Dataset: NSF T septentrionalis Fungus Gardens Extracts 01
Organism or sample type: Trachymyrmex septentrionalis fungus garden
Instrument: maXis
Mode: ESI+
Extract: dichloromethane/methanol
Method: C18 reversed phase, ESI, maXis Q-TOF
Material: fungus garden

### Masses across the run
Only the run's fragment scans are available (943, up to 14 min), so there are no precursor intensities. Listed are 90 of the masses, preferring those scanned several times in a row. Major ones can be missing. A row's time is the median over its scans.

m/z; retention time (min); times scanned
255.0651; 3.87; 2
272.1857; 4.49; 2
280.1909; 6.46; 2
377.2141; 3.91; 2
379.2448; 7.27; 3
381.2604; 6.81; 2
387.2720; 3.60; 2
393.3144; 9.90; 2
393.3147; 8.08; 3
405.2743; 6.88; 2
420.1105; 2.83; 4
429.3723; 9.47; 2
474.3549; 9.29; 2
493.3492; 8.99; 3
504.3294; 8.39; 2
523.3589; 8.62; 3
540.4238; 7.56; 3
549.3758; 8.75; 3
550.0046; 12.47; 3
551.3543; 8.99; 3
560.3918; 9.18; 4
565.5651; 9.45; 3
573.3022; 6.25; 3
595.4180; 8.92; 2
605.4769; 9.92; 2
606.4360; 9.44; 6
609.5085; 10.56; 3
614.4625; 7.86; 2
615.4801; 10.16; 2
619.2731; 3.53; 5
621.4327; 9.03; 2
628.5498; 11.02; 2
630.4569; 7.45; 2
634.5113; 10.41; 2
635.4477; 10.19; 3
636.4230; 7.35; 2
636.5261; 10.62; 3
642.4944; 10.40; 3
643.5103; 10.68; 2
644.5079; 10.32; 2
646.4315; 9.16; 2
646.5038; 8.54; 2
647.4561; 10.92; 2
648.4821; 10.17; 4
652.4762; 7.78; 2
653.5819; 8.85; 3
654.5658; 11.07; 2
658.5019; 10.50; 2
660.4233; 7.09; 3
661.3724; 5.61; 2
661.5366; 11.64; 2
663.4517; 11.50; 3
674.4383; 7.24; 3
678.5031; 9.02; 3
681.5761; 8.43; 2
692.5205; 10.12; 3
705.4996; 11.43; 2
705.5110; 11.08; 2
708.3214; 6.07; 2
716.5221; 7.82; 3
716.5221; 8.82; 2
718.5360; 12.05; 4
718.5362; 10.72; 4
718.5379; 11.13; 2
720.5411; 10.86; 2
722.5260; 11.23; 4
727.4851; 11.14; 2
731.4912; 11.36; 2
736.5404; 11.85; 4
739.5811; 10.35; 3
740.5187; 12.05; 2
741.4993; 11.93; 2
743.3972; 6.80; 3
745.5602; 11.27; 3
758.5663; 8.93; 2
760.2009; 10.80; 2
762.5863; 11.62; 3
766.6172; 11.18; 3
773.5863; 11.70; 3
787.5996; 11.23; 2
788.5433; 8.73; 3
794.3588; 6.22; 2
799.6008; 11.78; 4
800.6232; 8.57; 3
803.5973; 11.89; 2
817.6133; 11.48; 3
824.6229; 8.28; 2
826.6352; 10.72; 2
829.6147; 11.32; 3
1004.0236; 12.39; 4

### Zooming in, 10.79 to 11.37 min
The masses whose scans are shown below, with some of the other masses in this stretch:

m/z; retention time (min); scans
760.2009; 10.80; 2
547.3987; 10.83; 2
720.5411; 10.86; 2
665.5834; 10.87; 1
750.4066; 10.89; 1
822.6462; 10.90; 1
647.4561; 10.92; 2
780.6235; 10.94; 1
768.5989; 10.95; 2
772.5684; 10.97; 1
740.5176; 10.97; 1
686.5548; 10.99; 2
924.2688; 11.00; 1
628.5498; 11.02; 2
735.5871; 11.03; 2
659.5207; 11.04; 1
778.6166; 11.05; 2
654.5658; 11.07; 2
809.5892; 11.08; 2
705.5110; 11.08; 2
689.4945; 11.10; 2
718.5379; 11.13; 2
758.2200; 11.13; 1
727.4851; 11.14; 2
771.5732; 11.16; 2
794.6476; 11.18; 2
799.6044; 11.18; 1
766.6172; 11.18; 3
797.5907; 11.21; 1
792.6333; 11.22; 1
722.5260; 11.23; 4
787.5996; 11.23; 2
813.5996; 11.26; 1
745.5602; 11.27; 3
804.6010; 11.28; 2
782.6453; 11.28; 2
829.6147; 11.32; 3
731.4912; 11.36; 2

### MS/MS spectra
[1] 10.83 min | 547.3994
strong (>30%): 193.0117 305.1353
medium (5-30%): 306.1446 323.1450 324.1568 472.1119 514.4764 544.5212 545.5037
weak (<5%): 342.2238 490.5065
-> Ion formula C33H55O6+; adduct and structure open. A better scan would help confirm this.

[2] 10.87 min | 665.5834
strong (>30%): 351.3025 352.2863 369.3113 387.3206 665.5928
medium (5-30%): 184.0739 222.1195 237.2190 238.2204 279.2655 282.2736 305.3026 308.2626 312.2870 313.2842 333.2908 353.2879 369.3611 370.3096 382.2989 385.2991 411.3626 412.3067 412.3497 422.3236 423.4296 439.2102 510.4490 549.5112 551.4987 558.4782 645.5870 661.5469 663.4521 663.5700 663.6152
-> Best ion formula, uncertain: C40H77N2O5+.

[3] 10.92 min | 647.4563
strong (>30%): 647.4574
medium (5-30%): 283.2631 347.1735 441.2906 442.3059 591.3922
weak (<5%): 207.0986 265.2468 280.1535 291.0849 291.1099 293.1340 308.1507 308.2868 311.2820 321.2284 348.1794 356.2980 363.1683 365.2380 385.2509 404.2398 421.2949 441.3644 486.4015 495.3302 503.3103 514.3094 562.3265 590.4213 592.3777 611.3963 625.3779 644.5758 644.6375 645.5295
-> Ion formula C42H64O3P+; adduct and structure open. A better scan would help confirm this.

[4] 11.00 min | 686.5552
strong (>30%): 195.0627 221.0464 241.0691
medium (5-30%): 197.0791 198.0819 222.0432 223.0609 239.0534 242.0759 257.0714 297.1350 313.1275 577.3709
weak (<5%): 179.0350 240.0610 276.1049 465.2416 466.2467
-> Best ion formula, uncertain: C39H76NO8+. A better scan would help confirm this.

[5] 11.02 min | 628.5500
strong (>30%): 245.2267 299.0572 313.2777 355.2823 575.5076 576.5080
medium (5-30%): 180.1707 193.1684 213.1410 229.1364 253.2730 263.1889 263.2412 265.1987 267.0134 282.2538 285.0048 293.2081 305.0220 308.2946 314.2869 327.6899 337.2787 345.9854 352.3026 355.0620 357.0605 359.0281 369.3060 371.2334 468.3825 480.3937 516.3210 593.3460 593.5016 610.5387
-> Best ion formula, uncertain: C37H74NO6+.

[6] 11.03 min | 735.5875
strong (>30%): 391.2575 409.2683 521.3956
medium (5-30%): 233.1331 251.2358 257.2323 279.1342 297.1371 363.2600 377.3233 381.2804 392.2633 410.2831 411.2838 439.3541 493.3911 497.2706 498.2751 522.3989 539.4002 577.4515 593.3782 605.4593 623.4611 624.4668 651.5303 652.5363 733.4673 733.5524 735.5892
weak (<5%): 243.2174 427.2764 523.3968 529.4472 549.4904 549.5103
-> Best ion formula, uncertain: C43H79N2O7+. Confidence 0.59.
Peak formulas, by exact mass:
  233.1331: C18H17+
  251.2358: C17H31O+
  279.1342: C14H19N2O4+
  391.2575: C22H35N2O4+
  409.2683: C22H37N2O5+
  411.2838: C22H39N2O5+
  439.3541: C25H47N2O4+
  521.3956: C30H53N2O5+
  523.3968: C31H55O6+
  529.4472: C31H61O6+
  623.4611: C35H63N2O7+
  651.5303: C38H71N2O6+ (C5H8O lost)
  735.5892: precursor

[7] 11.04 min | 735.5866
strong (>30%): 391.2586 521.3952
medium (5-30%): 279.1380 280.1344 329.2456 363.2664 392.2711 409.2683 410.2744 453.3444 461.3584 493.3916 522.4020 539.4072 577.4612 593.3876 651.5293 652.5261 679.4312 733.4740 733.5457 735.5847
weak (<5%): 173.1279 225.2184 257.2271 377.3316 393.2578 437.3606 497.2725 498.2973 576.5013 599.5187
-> Best ion formula, uncertain: C43H79N2O7+. Confidence 0.59.
Peak formulas, by exact mass:
  173.1279: C8H17N2O2+
  257.2271: C19H29+
  279.1380: C19H19O2+
  329.2456: C22H33O2+
  363.2664: C26H35O+
  391.2586: C22H35N2O4+
  392.2711: C27H36O2+•
  409.2683: C22H37N2O5+
  437.3606: C27H49O4+
  461.3584: C24H49N2O6+
  521.3952: C30H53N2O5+
  522.4020: C30H54N2O5+•
  539.4072: C30H55N2O6+
  651.5293: C38H71N2O6+ (C5H8O lost)
  735.5847: precursor

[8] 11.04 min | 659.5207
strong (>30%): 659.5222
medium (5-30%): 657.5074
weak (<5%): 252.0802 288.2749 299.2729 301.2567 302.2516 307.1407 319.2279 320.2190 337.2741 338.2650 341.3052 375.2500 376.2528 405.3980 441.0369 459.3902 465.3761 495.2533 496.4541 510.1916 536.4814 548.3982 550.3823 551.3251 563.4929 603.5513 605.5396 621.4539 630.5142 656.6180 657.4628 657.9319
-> Best ion formula, uncertain: C39H72NaO6+. Another ion of the same compound would help confirm this.

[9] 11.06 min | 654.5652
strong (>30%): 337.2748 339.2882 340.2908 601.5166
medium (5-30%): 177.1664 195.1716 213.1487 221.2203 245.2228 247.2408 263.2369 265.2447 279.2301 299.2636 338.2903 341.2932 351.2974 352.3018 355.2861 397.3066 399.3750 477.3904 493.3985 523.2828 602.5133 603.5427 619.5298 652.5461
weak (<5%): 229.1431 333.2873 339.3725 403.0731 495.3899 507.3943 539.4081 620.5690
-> Best ion formula, uncertain: C39H76NO6+. Confidence 0.84.
Peak formulas, by exact mass:
  213.1487: C12H21O3+
  229.1431: C12H21O4+
  247.2408: C18H31+
  263.2369: C18H31O+
  337.2748: C21H37O3+
  339.2882: C21H39O3+
  355.2861: C24H37NO+•
  601.5166: C39H69O4+ (2 H2O + NH3 lost)
  602.5133: C38H68NO4+
  619.5298: C39H71O5+ (H2O + NH3 lost)

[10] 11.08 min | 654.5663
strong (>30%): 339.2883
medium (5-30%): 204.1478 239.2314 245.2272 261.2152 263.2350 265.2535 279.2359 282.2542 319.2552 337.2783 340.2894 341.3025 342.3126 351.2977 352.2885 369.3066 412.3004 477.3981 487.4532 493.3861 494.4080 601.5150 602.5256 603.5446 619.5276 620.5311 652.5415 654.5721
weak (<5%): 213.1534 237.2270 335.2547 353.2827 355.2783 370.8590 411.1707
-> Likely formula C39H72O6 ([M+NH4]+, ion C39H76NO6+).

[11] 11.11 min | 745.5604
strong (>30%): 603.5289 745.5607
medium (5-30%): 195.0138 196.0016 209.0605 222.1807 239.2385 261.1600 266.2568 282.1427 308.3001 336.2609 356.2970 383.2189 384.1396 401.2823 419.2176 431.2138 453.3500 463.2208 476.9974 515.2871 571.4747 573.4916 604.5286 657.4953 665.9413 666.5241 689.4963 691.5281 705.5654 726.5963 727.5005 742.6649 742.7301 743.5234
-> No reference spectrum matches. No confident formula. Neutral losses: 3 H2O to 691.5281, C4H8 to 689.4963.

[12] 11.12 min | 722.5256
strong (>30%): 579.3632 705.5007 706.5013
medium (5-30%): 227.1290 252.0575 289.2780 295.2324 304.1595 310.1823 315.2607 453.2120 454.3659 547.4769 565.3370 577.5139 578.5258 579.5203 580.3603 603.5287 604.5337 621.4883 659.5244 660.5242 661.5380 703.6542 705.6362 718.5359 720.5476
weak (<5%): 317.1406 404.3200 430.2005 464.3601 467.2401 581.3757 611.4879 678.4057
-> Best ion formula, uncertain: C45H73NO4P+. Another ion of the same compound would help confirm this.

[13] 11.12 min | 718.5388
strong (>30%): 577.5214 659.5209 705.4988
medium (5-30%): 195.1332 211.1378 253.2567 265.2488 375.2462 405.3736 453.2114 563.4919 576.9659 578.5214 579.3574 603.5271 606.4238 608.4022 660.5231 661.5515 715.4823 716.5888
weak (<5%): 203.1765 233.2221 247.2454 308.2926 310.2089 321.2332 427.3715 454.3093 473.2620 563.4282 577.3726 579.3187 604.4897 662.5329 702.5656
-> Fragments are those of a phosphatidylethanolamine. Mass fits PE 34:1, C39H76NO8P, as [M+H]+.
Peak formulas, by exact mass:
  405.3736: C27H49O2+

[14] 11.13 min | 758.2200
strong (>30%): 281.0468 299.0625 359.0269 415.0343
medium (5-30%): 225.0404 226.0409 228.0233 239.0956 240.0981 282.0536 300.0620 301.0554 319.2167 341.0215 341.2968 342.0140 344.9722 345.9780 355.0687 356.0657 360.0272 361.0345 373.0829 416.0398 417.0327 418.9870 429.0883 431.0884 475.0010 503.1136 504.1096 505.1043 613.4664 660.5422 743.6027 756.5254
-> Reads as siloxane background ion. Confidence 0.95.

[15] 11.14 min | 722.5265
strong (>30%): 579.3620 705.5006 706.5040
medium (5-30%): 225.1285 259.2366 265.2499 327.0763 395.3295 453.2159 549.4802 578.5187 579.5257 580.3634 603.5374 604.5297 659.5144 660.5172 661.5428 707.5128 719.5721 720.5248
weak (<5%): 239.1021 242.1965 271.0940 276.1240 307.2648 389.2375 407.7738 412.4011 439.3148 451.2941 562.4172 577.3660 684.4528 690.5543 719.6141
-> Best ion formula, uncertain: C45H73NO4P+. Another ion of the same compound would help confirm this. Confidence 0.65.
Peak formulas, by exact mass:
  327.0763: C18H16O4P+
  579.3620: C36H52O4P+
  705.5006: C45H70O4P+ (NH3 lost)

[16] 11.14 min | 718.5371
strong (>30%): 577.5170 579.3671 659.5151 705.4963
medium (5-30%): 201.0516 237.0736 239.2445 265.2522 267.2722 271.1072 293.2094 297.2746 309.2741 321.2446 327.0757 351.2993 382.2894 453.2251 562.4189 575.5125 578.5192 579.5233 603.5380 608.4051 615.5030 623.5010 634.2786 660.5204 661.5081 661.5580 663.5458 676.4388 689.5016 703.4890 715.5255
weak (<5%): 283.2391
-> Level 3: PE 34:1 | C39H76NO8P | [M+H]+.
Peak formulas, by exact mass:
  201.0516: C5H14O6P+
  265.2522: C18H33O+
  577.5170: C37H69O4+
  623.5010: C34H72O7P+ (C5H5NO lost)

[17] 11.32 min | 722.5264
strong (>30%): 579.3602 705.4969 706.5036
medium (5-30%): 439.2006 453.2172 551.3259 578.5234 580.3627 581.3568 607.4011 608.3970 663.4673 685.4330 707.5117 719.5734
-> Best ion formula, uncertain: C45H73NO4P+. Another ion of the same compound would help confirm this. Confidence 0.64.
Peak formulas, by exact mass:
  453.2172: C27H34O4P+
  551.3259: C34H48O4P+
  579.3602: C36H52O4P+
  705.4969: C45H70O4P+ (NH3 lost)

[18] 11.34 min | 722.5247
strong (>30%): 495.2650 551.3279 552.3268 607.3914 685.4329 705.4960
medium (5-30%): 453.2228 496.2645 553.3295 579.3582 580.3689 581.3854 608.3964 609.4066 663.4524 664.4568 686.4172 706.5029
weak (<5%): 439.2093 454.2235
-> Best ion formula, uncertain: C45H73NO4P+. Another ion of the same compound would help confirm this. Confidence 0.51.
Peak formulas, by exact mass:
  495.2650: C30H40O4P+
  551.3279: C34H48O4P+
  579.3582: C36H52O4P+
  580.3689: C36H53O4P+•
  607.3914: C38H56O4P+
  609.4066: C38H58O4P+
  663.4524: C42H64O4P+ (C3H9N lost)

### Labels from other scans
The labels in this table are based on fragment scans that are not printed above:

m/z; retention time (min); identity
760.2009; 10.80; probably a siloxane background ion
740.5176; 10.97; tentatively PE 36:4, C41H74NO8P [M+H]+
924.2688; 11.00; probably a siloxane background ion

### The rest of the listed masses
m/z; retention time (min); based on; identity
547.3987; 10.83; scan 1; probably C33H55O6+
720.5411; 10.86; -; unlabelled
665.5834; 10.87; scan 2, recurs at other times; tentatively C40H77N2O5+ (perhaps background, or a peak's tail)
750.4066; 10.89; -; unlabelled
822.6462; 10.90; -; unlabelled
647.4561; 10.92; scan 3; probably C42H64O3P+
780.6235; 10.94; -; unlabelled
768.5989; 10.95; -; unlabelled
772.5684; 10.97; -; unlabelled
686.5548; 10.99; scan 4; tentatively C39H76NO8+
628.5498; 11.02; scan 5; tentatively C37H74NO6+
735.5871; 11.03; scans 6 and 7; tentatively C43H79N2O7+
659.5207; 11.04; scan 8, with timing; probably [M+Na]+ of the molecule that gives 654.5658 (C39H72O6)
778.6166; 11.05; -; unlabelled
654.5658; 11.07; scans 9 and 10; probably C39H72O6 [M+NH4]+
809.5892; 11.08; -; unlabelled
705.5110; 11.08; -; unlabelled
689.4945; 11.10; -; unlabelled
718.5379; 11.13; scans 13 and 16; PE 34:1, C39H76NO8P [M+H]+
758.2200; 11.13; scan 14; probably a siloxane background ion
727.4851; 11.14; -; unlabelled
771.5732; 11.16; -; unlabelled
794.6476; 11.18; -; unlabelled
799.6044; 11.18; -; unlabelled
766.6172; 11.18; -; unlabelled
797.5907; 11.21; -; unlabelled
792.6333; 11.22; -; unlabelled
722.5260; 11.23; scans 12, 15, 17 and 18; tentatively C45H73NO4P+
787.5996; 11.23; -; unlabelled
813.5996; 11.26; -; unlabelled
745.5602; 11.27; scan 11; unlabelled
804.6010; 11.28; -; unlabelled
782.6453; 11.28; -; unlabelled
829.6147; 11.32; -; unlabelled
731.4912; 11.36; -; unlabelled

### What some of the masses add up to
- At 11.07 min, 2 masses probably come from one molecule, C39H72O6: 654.5658 [M+NH4]+ and 659.5207 [M+Na]+.